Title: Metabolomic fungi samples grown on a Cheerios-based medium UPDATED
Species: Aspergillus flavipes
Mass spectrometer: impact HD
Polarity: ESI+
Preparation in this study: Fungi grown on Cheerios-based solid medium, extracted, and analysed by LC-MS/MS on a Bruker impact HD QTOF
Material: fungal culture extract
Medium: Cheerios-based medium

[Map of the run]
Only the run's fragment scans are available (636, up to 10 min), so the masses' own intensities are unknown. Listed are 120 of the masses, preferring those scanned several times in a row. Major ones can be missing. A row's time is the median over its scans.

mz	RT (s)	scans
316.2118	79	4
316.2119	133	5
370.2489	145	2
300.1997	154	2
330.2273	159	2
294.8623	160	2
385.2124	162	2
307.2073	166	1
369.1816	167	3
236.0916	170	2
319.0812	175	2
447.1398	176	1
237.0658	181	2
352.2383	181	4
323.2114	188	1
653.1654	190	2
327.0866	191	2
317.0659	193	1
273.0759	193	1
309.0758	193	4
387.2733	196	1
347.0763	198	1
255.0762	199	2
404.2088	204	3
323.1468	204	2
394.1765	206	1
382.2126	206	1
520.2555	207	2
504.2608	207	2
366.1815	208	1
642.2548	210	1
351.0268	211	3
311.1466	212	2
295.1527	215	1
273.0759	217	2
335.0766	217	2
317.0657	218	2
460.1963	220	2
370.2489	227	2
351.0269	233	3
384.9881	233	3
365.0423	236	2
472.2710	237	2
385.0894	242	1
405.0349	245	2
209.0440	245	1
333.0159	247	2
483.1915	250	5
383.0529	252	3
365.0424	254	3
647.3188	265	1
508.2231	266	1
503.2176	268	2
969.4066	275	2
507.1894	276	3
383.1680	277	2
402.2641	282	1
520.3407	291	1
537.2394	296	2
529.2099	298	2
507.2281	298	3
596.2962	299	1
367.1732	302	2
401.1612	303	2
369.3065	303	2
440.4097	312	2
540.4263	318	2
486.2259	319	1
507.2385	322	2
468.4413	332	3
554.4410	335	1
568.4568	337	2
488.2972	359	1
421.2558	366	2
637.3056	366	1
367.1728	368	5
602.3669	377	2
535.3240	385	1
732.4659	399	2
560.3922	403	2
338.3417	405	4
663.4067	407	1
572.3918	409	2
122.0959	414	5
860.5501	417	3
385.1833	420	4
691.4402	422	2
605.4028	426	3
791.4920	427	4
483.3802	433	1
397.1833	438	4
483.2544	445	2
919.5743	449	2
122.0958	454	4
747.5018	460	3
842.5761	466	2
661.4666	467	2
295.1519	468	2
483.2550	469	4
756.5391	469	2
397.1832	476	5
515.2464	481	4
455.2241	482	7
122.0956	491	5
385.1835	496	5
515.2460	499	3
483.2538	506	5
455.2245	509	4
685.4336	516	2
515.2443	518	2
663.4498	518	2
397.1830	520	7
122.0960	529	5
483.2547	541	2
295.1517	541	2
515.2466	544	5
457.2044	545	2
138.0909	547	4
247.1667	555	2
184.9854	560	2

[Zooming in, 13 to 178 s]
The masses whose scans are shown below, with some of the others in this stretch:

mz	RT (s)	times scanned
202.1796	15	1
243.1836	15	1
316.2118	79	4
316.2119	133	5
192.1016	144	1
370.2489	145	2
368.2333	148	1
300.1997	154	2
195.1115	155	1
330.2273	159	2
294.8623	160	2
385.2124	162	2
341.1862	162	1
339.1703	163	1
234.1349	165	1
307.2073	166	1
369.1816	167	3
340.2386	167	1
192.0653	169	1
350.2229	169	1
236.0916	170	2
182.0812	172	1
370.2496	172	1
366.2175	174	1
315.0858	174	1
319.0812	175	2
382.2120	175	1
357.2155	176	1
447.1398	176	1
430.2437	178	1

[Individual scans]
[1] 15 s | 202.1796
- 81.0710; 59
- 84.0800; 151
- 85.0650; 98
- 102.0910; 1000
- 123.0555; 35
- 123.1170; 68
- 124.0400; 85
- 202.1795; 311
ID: [M+H]+ of 4-Hydroxy-1-(2-hydroxyethyl)-2,2,6,6-tetramethylpiperidine (C11H23NO2); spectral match. CC1(C)CC(O)CC(C)(C)N1CCO.
Peaks:
202.1795 C11H24NO2+ precursor
123.1170 C9H15+
102.0910 C5H12NO+ (loss of C6H12O)
85.0650 C5H9O+ (loss of C6H15NO)
84.0800 C5H10N+ tetrahydropyridinium (piperidine type)

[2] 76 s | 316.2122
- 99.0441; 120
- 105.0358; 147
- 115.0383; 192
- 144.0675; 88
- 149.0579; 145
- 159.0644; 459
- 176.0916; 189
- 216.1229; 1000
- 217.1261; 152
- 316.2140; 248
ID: Likely formula C16H29NO5 ([M+H]+, ion C16H30NO5+).
Peaks:
316.2140 C16H30NO5+ precursor
216.1229 C10H18NO4+ (loss of C6H12O)
176.0916 C7H14NO4+ (loss of C9H16O)
159.0644 C7H11O4+ (loss of C9H19NO)
115.0383 C5H7O3+
99.0441 C5H7O2+
Structure candidates for C16H29NO5 [M+H]+, most likely first:
COC(=O)CCC(=O)OCCN1C(C)(C)CC(O)CC1(C)C: 0.62
C=C(CC(=O)OC)OOCCN1C(C)(C)CC(O)CC1(C)C: 0.06
COC(=O)CCC(=O)OCCN1C(C)(C)CCC(O)C1(C)C: 0.03
other: 0.29

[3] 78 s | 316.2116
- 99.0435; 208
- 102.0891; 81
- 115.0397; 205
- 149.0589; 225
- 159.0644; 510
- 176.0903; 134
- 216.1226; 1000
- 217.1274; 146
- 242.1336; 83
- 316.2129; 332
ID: [M+H]+ of C16H29NO5; a weak lead is COC(=O)CCC(=O)OCCN1C(C)(C)CC(O)CC1(C)C or something close to it.
Peaks:
316.2129 C16H30NO5+ precursor
216.1226 C10H18NO4+ (loss of C6H12O)
159.0644 C7H11O4+ (loss of C9H19NO)
149.0589 C9H9O2+
99.0435 C5H7O2+
Structure candidates for C16H29NO5 [M+H]+, most likely first:
COC(=O)CCC(=O)OCCN1C(C)(C)CC(O)CC1(C)C: 0.41
C=C(CC(=O)OC)OOCCN1C(C)(C)CC(O)CC1(C)C: 0.07
COC(=O)CCC(=O)OCCN1C(C)(C)CCC(O)C1(C)C: 0.05
other: 0.47

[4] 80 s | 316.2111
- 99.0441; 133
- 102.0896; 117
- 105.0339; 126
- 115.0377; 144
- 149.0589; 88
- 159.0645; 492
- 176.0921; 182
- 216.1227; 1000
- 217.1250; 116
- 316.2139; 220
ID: Likely formula C16H29NO5 ([M+H]+, ion C16H30NO5+).
Peaks:
316.2139 C16H30NO5+ precursor
216.1227 C10H18NO4+ (loss of C6H12O)
176.0921 C7H14NO4+ (loss of C9H16O)
159.0645 C7H11O4+ (loss of C9H19NO)
149.0589 C9H9O2+
105.0339 C7H5O+
99.0441 C5H7O2+
Structure candidates for C16H29NO5 [M+H]+, most likely first:
COC(=O)CCC(=O)OCCN1C(C)(C)CC(O)CC1(C)C: 0.62
C=C(CC(=O)OC)OOCCN1C(C)(C)CC(O)CC1(C)C: 0.06
COC(=O)CCC(=O)OCCN1C(C)(C)CCC(O)C1(C)C: 0.03
other: 0.29

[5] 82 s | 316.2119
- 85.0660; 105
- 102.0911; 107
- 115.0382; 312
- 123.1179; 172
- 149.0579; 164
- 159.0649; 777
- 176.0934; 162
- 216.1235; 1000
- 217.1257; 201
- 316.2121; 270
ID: Likely formula C16H29NO5 ([M+H]+, ion C16H30NO5+).
Peaks:
316.2121 C16H30NO5+ precursor
216.1235 C10H18NO4+ (loss of C6H12O)
159.0649 C7H11O4+ (loss of C9H19NO)
115.0382 C5H7O3+
102.0911 C5H12NO+
Structure candidates for C16H29NO5 [M+H]+, most likely first:
COC(=O)CCC(=O)OCCN1C(C)(C)CC(O)CC1(C)C: 0.62
C=C(CC(=O)OC)OOCCN1C(C)(C)CC(O)CC1(C)C: 0.06
COC(=O)CCC(=O)OCCN1C(C)(C)CCC(O)C1(C)C: 0.03
other: 0.29

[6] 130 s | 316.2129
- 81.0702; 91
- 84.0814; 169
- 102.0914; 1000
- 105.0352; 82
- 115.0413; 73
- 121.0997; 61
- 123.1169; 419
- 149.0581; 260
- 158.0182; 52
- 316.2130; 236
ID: Likely formula C16H29NO5 ([M+H]+, ion C16H30NO5+).
Peaks:
316.2130 C16H30NO5+ precursor
123.1169 C9H15+ (loss of C7H15NO5)
102.0914 C5H12NO+
84.0814 C5H10N+
81.0702 C6H9+
Structure candidates for C16H29NO5 [M+H]+, most likely first:
COC(=O)CCC(=O)OCCN1C(C)(C)CC(O)CC1(C)C: 0.21
COC(=O)CCC(=O)OC1CC(C)(C)N(CCO)C(C)(C)C1 (in silico): 0.06
other: 0.73

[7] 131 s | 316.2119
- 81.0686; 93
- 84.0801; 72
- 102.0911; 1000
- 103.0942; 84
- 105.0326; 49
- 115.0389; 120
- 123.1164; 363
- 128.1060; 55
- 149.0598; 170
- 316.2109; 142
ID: Likely formula C16H29NO5 ([M+H]+, ion C16H30NO5+). Class: Fatty Acyls.
Peaks:
316.2109 C16H30NO5+ precursor
149.0598 C9H9O2+
128.1060 C7H14NO+ (loss of C9H16O4)
123.1164 C9H15+ (loss of C7H15NO5)
115.0389 C5H7O3+
105.0326 C7H5O+
102.0911 C5H12NO+
84.0801 C5H10N+
Structure candidates for C16H29NO5 [M+H]+, most likely first:
COC(=O)CCC(=O)OCCN1C(C)(C)CC(O)CC1(C)C: 0.11
CC1(C)CC(OC(=O)CCCC(=O)O)CC(C)(C)N1CCO (in silico): 0.03
COC(=O)CCC(=O)OC1CC(C)(C)N(CCO)C(C)(C)C1 (in silico): 0.03
other: 0.83

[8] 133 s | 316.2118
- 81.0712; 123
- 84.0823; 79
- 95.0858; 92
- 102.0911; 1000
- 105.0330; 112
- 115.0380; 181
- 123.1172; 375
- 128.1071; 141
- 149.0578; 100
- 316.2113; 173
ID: Likely formula C16H29NO5 ([M+H]+, ion C16H30NO5+).
Peaks:
316.2113 C16H30NO5+ precursor
128.1071 C7H14NO+ (loss of C9H16O4)
123.1172 C9H15+ (loss of C7H15NO5)
115.0380 C5H7O3+
105.0330 C7H5O+
102.0911 C5H12NO+
95.0858 C7H11+
Structure candidates for C16H29NO5 [M+H]+, most likely first:
COC(=O)CCC(=O)OCCN1C(C)(C)CC(O)CC1(C)C: 0.11
CC1(C)CC(OC(=O)CCCC(=O)O)CC(C)(C)N1CCO (in silico): 0.03
COC(=O)CCC(=O)OC1CC(C)(C)N(CCO)C(C)(C)C1 (in silico): 0.03
other: 0.83

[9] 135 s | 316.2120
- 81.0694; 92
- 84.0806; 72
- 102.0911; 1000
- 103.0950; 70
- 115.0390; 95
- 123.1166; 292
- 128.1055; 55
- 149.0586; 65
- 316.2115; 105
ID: Likely formula C16H29NO5 ([M+H]+, ion C16H30NO5+).
Peaks:
316.2115 C16H30NO5+ precursor
149.0586 C9H9O2+
123.1166 C9H15+ (loss of C7H15NO5)
115.0390 C5H7O3+
102.0911 C5H12NO+
84.0806 C5H10N+
81.0694 C6H9+
Structure candidates for C16H29NO5 [M+H]+, most likely first:
COC(=O)CCC(=O)OCCN1C(C)(C)CC(O)CC1(C)C: 0.11
CC1(C)CC(OC(=O)CCCC(=O)O)CC(C)(C)N1CCO (in silico): 0.03
COC(=O)CCC(=O)OC1CC(C)(C)N(CCO)C(C)(C)C1 (in silico): 0.03
other: 0.83

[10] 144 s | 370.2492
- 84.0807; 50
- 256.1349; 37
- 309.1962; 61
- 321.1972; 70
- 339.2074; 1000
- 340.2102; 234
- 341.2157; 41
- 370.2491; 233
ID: Likely formula C22H31N3O2 ([M+H]+, ion C22H32N3O2+).

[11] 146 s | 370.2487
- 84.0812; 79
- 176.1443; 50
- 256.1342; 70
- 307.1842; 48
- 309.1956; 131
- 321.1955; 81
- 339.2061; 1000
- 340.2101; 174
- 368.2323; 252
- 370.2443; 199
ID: Likely formula C22H31N3O2 ([M+H]+, ion C22H32N3O2+).
Peaks:
370.2443 C22H32N3O2+ precursor
339.2061 C21H27N2O2+ (loss of CH5N)
321.1955 C21H25N2O+
309.1956 C20H25N2O+ (loss of C2H7NO)
84.0812 C5H10N+

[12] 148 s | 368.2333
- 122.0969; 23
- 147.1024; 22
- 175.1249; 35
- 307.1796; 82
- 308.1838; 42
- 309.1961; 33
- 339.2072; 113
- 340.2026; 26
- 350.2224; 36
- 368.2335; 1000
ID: Neutral losses: H2O to 350.2224. Formula: undetermined. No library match.

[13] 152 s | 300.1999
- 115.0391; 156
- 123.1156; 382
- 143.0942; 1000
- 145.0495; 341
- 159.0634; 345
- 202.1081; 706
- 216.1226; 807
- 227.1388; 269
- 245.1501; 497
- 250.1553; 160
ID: Formula: undetermined. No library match.

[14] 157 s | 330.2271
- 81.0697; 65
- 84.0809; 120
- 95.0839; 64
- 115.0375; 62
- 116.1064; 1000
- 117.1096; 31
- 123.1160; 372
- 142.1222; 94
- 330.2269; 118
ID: Likely formula C17H31NO5 ([M+H]+, ion C17H32NO5+).
Peaks:
330.2269 C17H32NO5+ precursor
142.1222 C8H16NO+ (loss of C9H16O4)
123.1160 C9H15+
116.1064 C6H14NO+
84.0809 C5H10N+
81.0697 C6H9+
Structure candidates for C17H31NO5 [M+H]+, most likely first:
COCCN1C(C)(C)CC(OC(=O)CCCC(=O)O)CC1(C)C (in silico): 0.09
COCCN1C(C)(C)CC(OC(=O)CCC(=O)OC)CC1(C)C (in silico): 0.06
other: 0.85

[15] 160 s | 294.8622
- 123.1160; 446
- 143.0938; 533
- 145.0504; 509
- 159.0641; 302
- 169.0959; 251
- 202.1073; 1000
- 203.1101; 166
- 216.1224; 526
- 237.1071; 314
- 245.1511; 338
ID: Formula: undetermined. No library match.

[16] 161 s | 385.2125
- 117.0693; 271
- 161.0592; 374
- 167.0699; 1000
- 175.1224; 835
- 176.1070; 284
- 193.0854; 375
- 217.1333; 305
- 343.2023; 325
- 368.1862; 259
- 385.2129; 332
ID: The ion is C22H29N2O4+. Class: Phenols.
Peaks:
385.2129 C22H29N2O4+ precursor
217.1333 C13H17N2O+ (loss of C9H12O3)
193.0854 C11H13O3+ (loss of C11H16N2O)
176.1070 C11H14NO+
175.1224 C11H15N2+
167.0699 C9H11O3+
161.0592 C10H9O2+
117.0693 C9H9+

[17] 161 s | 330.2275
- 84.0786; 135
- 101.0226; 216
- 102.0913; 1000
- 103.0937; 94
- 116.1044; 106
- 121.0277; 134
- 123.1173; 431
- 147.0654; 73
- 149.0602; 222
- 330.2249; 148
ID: Likely formula C17H31NO5 ([M+H]+, ion C17H32NO5+).
Peaks:
330.2249 C17H32NO5+ precursor
149.0602 C9H9O2+
147.0654 C6H11O4+ (loss of C11H21NO)
123.1173 C9H15+
121.0277 C7H5O2+
102.0913 C5H12NO+
101.0226 C4H5O3+
Structure candidates for C17H31NO5 [M+H]+, most likely first:
CCOC(=O)CCC(=O)OC1CC(C)(C)N(CCO)C(C)(C)C1 (in silico): 0.19
other: 0.81

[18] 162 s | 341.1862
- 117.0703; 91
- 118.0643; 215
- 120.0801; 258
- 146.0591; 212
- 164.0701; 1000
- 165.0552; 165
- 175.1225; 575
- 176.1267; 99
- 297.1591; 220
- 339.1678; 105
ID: Likely formula C20H24N2O3 ([M+H]+, ion C20H25N2O3+).
Peaks:
297.1591 C18H21N2O2+ (loss of C2H4O)
175.1225 C11H15N2+ (loss of C9H10O3)
165.0552 C9H9O3+ (loss of C11H16N2)
164.0701 C9H10NO2+ (loss of C11H15NO)
146.0591 C9H8NO+ (loss of C11H17NO2)
120.0801 C8H10N+
118.0643 C8H8N+
117.0703 C9H9+

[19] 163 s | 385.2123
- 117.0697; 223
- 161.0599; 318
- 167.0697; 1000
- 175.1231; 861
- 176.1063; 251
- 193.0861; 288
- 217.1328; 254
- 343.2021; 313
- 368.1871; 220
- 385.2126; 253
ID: The ion is C22H29N2O4+.
Peaks:
385.2126 C22H29N2O4+ precursor
217.1328 C13H17N2O+ (loss of C9H12O3)
193.0861 C11H13O3+ (loss of C11H16N2O)
176.1063 C11H14NO+
175.1231 C11H15N2+
167.0697 C9H11O3+
161.0599 C10H9O2+
117.0697 C9H9+

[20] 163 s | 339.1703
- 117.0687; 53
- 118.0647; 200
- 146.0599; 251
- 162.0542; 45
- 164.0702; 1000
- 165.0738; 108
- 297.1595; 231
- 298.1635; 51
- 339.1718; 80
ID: Likely formula C20H22N2O3 ([M+H]+, ion C20H23N2O3+).
Peaks:
339.1718 C20H23N2O3+ precursor
297.1595 C18H21N2O2+ (loss of C2H2O)
164.0702 C9H10NO2+ (loss of C11H13NO)
162.0542 C9H8NO2+ (loss of C11H15NO)
146.0599 C9H8NO+ (loss of C11H15NO2)
118.0647 C8H8N+
117.0687 C9H9+

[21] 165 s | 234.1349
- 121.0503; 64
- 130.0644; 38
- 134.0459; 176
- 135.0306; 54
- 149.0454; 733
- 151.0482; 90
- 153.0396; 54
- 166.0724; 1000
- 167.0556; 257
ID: Likely formula C11H15N5O ([M+H]+, ion C11H16N5O+).
Peaks:
166.0724 C6H8N5O+ (loss of C5H8)
149.0454 C6H5N4O+ (loss of C5H11N)
135.0306 C5H3N4O+ (loss of C6H13N)
134.0459 C5H4N5+ (loss of C6H12O)
121.0503 C5H5N4+ (loss of C6H11NO)
Structure candidates for C11H15N5O [M+H]+, most likely first:
9-cyclopentyl-2-methoxypurin-6-amine, COc1nc(N)c2ncn(C3CCCC3)c2n1: 0.09
COc1nc(N)nc2c1ncn2C1CCCC1 (in silico): 0.06
other: 0.85

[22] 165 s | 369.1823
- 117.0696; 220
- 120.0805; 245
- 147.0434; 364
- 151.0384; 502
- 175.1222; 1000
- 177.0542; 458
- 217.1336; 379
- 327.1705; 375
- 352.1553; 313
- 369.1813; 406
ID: Likely formula C21H24N2O4 ([M+H]+, ion C21H25N2O4+).
Peaks:
369.1813 C21H25N2O4+ precursor
327.1705 C19H23N2O3+ (loss of C2H2O)
217.1336 C13H17N2O+ (loss of C8H8O3)
177.0542 C10H9O3+ (loss of C11H16N2O)
175.1222 C11H15N2+ (loss of C10H10O4)
151.0384 C8H7O3+
147.0434 C9H7O2+
120.0805 C8H10N+
117.0696 C9H9+
Structure candidates for C21H24N2O4 [M+H]+, most likely first:
CC(=O)N1CC(Cc2cc(O)c3c(c2)OCO3)NCC1Cc1ccccc1 (in silico): 0.14
other: 0.86

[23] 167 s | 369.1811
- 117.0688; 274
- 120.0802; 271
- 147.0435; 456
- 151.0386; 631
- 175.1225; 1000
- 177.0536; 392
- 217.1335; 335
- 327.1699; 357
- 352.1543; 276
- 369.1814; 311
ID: Likely formula C21H24N2O4 ([M+H]+, ion C21H25N2O4+). Class: Benzodioxoles.
Peaks:
369.1814 C21H25N2O4+ precursor
352.1543 C21H22NO4+ (loss of NH3)
327.1699 C19H23N2O3+ (loss of C2H2O)
217.1335 C13H17N2O+ (loss of C8H8O3)
177.0536 C10H9O3+ (loss of C11H16N2O)
175.1225 C11H15N2+ (loss of C10H10O4)
151.0386 C8H7O3+
147.0435 C9H7O2+
120.0802 C8H10N+
117.0688 C9H9+
Structure candidates for C21H24N2O4 [M+H]+, most likely first:
CC(=O)N1CC(Cc2cc(O)c3c(c2)OCO3)NCC1Cc1ccccc1 (in silico): 0.14
other: 0.86

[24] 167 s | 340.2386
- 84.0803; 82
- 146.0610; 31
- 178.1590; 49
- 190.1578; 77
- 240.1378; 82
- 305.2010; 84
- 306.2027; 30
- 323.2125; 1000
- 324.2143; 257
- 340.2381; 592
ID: Likely formula C21H29N3O ([M+H]+, ion C21H30N3O+).

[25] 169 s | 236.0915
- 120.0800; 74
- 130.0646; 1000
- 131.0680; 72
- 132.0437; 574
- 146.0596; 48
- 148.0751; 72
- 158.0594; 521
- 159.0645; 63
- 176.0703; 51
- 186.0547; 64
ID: Likely formula C12H13NO4 ([M+H]+, ion C12H14NO4+).
Peaks:
186.0547 C11H8NO2+
176.0703 C10H10NO2+ (loss of C2H4O2)
158.0594 C10H8NO+ (loss of C2H6O3)
148.0751 C9H10NO+ (loss of C3H4O3)
146.0596 C9H8NO+ (loss of C3H6O3)
132.0437 C8H6NO+ (loss of C4H8O3)
130.0646 C9H8N+ (loss of C3H6O4)
120.0800 C8H10N+ (loss of C4H4O4)

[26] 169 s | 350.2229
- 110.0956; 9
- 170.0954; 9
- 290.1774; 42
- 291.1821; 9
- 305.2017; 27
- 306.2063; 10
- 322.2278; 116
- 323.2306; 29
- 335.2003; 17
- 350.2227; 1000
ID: Likely formula C22H27N3O ([M+H]+, ion C22H28N3O+).
Peaks:
350.2227 C22H28N3O+ precursor
322.2278 C21H28N3+ (loss of CO)
290.1774 C20H22N2+•
170.0954 C12H12N+ (loss of C10H16N2O)
110.0956 C7H12N+
Structure candidates for C22H27N3O [M+H]+, most likely first:
CC1CCN2CC34Cc5c([nH]c6ccccc56)C(C)(C)C3CC12C(=O)N4: 0.27
Mangrovamide G, CC1CN2CC34Cc5c([nH]c6ccccc56)C(C)(C)C3CC2(C1)C(=O)N4: 0.18
CC1CCN2C(=O)C34Cc5c([nH]c6ccccc56)C(C)(C)C3CC12CN4: 0.10
other: 0.45

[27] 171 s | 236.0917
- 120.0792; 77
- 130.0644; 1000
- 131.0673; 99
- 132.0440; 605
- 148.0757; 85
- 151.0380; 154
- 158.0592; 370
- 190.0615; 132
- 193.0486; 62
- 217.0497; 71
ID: Likely formula C12H13NO4 ([M+H]+, ion C12H14NO4+).
Peaks:
193.0486 C10H9O4+ (loss of C2H5N)
190.0615 C11H10O3+•
158.0592 C10H8NO+ (loss of C2H6O3)
151.0380 C8H7O3+ (loss of C4H7NO)
148.0757 C9H10NO+ (loss of C3H4O3)
132.0440 C8H6NO+ (loss of C4H8O3)
130.0644 C9H8N+ (loss of C3H6O4)

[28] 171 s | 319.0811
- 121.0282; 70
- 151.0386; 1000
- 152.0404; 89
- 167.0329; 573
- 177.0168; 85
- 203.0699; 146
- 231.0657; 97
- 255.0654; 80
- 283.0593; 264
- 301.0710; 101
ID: Likely formula C16H14O7 ([M+H]+, ion C16H15O7+).
Peaks:
301.0710 C16H13O6+ (loss of H2O)
283.0593 C16H11O5+ (loss of 2 H2O)
255.0654 C15H11O4+ (loss of CH2O2 + H2O)
203.0699 C12H11O3+ (loss of C4H4O4)
177.0168 C9H5O4+ (loss of C7H10O3)
167.0329 C8H7O4+ (loss of C8H8O3)
151.0386 C8H7O3+ (loss of C8H8O4)
121.0282 C7H5O2+ (loss of C9H10O5)
Structure candidates for C16H14O7 [M+H]+, most likely first:
Octoketide 4b, Cc1cc(O)cc2c1C(=O)CC(O)(Cc1cc(=O)cc(O)o1)O2: 0.29
Cc1cc(O)cc(O)c1C(=O)Cc1cc(O)cc(O)c1C(=O)O (in silico): 0.07
other: 0.64

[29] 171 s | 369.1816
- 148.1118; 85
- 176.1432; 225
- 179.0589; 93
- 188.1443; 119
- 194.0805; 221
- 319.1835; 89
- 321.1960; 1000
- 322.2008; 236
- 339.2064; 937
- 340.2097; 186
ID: Ion formula probably C21H25N2O4+. A better scan would help confirm this.

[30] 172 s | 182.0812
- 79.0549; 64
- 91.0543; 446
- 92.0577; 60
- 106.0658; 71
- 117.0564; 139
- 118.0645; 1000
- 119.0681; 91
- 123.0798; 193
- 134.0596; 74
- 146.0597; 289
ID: Likely formula C9H11NO3 ([M+H]+, ion C9H12NO3+).
Peaks:
146.0597 C9H8NO+ (loss of 2 H2O)
134.0596 C8H8NO+ (loss of CH4O2)
123.0798 C8H11O+ (loss of CHNO2)
118.0645 C8H8N+ (loss of CH2O2 + H2O)
117.0564 C8H7N+•
106.0658 C7H8N+ (loss of C2H4O3)
91.0543 C7H7+ (loss of C2H5NO3)
79.0549 C6H7+ (loss of C3H5NO3)
Structure candidates for C9H11NO3 [M+H]+, most likely first:
O=C(O)c1ccccc1NCCO: 0.23
other: 0.77

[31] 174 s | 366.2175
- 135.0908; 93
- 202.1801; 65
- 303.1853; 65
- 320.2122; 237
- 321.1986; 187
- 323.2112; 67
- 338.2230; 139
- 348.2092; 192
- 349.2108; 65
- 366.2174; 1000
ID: Likely formula C22H27N3O2 ([M+H]+, ion C22H28N3O2+).

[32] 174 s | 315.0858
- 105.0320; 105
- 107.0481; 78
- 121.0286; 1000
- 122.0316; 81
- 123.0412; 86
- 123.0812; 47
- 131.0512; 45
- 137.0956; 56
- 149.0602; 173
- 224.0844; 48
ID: Ion formula probably C17H15O6+.
Peaks:
149.0602 C9H9O2+ (loss of C8H6O4)
121.0286 C7H5O2+ (loss of C10H10O4)
107.0481 C7H7O+

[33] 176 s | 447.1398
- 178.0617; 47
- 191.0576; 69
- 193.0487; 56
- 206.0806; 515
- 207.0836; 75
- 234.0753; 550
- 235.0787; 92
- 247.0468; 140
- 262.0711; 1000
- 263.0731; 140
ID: [M+H]+, C21H22N2O9, N1=C(C(=O)N(C)c2cc3ccc(OC)c(OC)c3oc2=O)CC2(O)C(O)C=CC(O)C2O1, Trichodermamide C [level 2].
Peaks:
262.0711 C13H12NO5+ (*C(=O)N(C)c1cc2ccc(OC)c(OC)c2oc1=O)
247.0468 C12H9NO5+•
234.0753 C12H12NO4+ (*N(C)c1cc2ccc(OC)c(OC)c2oc1=O)
206.0806 C11H12NO3+
193.0487 C10H9O4+

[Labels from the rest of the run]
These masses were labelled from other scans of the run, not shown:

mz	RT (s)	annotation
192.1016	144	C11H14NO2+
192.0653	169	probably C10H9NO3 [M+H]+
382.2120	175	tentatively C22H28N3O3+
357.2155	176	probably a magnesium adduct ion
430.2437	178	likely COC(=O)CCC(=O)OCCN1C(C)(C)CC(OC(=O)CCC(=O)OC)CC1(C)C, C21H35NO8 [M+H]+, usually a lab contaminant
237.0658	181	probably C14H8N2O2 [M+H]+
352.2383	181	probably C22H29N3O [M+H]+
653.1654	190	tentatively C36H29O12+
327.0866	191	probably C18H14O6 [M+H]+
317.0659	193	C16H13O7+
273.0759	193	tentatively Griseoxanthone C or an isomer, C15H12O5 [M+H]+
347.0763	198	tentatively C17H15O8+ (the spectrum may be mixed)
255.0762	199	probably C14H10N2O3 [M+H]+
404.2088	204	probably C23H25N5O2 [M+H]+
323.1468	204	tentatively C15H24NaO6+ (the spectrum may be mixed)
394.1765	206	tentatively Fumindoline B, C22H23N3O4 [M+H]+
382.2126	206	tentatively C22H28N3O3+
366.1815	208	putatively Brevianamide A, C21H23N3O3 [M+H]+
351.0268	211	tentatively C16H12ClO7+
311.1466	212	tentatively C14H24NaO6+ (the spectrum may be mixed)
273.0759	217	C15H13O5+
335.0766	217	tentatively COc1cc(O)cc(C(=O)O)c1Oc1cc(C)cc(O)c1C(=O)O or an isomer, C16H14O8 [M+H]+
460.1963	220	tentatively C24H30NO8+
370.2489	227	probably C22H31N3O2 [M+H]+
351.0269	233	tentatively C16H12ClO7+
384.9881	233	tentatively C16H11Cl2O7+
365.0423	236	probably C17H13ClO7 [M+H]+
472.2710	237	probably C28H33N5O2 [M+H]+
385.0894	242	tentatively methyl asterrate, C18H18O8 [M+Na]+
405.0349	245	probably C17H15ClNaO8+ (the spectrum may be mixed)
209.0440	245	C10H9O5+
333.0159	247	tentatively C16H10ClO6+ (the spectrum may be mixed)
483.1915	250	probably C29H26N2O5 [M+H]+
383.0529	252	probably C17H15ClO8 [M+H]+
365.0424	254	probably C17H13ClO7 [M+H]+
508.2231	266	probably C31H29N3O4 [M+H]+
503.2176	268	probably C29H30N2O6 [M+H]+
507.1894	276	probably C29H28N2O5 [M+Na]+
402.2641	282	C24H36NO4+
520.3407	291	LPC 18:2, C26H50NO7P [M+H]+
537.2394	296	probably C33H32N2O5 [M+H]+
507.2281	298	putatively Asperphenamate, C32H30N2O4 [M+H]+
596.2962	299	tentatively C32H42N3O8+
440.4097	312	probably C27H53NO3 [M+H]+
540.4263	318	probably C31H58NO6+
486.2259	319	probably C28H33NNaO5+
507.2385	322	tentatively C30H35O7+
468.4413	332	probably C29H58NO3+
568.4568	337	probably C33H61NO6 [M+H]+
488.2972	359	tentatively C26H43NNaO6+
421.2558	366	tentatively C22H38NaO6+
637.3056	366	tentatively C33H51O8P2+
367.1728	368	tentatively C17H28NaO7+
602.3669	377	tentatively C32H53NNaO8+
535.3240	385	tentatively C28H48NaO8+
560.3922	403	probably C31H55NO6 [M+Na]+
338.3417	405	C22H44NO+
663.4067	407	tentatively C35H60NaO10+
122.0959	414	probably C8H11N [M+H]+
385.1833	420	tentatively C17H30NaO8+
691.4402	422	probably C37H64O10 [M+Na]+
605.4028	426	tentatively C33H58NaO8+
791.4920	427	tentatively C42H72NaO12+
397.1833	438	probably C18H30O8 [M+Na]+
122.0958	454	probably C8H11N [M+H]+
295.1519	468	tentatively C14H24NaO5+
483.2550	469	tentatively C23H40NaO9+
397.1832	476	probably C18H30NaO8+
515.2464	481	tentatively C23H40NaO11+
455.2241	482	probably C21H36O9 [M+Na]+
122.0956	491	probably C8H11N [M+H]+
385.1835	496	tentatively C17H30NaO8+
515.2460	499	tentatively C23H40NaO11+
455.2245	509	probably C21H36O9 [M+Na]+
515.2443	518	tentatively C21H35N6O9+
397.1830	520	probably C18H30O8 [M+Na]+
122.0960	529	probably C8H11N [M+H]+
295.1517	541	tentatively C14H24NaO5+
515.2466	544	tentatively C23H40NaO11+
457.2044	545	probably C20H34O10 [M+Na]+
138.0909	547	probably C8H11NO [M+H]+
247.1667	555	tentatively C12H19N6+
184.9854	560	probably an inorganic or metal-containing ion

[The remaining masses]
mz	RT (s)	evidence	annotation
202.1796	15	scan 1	putatively 4-Hydroxy-1-(2-hydroxyethyl)-2,2,6,6-tetramethylpiperidine, C11H23NO2 [M+H]+, usually a lab contaminant
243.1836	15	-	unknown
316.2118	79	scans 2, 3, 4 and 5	tentatively COC(=O)CCC(=O)OCCN1C(C)(C)CC(O)CC1(C)C or an isomer, C16H29NO5 [M+H]+, usually a lab contaminant
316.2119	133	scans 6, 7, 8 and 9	probably C16H29NO5 [M+H]+
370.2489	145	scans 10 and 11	probably C22H31N3O2 [M+H]+
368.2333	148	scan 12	unknown
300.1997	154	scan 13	unknown
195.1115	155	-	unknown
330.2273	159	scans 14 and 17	probably C17H31NO5 [M+H]+
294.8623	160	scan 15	unknown
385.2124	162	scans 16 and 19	C22H29N2O4+
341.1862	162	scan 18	probably C20H24N2O3 [M+H]+
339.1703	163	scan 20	probably C20H22N2O3 [M+H]+
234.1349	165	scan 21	probably C11H15N5O [M+H]+
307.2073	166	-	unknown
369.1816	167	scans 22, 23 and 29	probably C21H24N2O4 [M+H]+
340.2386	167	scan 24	probably C21H29N3O [M+H]+
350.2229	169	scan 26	probably C22H27N3O [M+H]+
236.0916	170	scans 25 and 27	probably C12H13NO4 [M+H]+
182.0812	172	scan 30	probably C9H11NO3 [M+H]+
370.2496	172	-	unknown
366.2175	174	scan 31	probably C22H27N3O2 [M+H]+
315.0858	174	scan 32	tentatively C17H15O6+
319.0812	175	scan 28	probably C16H14O7 [M+H]+
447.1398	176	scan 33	putatively Trichodermamide C, C21H22N2O9 [M+H]+
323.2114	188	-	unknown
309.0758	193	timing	probably [M+H-H2O]+ of the molecule that gives 327.0866 (C18H14O6)
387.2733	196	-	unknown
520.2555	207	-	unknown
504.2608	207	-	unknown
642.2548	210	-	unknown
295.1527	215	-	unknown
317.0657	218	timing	probably [M+H-H2O]+ of the molecule that gives 335.0766 (tentatively COc1cc(O)cc(C(=O)O)c1Oc1cc(C)cc(O)c1C(=O)O or an isomer)
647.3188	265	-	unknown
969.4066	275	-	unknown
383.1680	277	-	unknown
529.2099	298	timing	probably [M+Na]+ of the molecule that gives 507.2281 (putatively Asperphenamate)
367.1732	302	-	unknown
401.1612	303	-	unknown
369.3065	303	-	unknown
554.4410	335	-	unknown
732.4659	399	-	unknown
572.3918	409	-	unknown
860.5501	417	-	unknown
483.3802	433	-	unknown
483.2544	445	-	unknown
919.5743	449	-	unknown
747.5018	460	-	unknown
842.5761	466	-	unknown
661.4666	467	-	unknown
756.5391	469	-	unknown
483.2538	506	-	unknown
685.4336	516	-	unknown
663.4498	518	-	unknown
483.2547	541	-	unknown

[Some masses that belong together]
- At 191 s, 2 masses probably come from one molecule, C18H14O6: 327.0866 [M+H]+ and 309.0758 [M+H-H2O]+.
- At 217 s, 2 masses probably come from one molecule, tentatively COc1cc(O)cc(C(=O)O)c1Oc1cc(C)cc(O)c1C(=O)O or an isomer (C16H14O8): 335.0766 [M+H]+ and 317.0657 [M+H-H2O]+.
- At 298 s, 2 masses probably come from one molecule, putatively Asperphenamate (C32H30N2O4): 507.2281 [M+H]+ and 529.2099 [M+Na]+.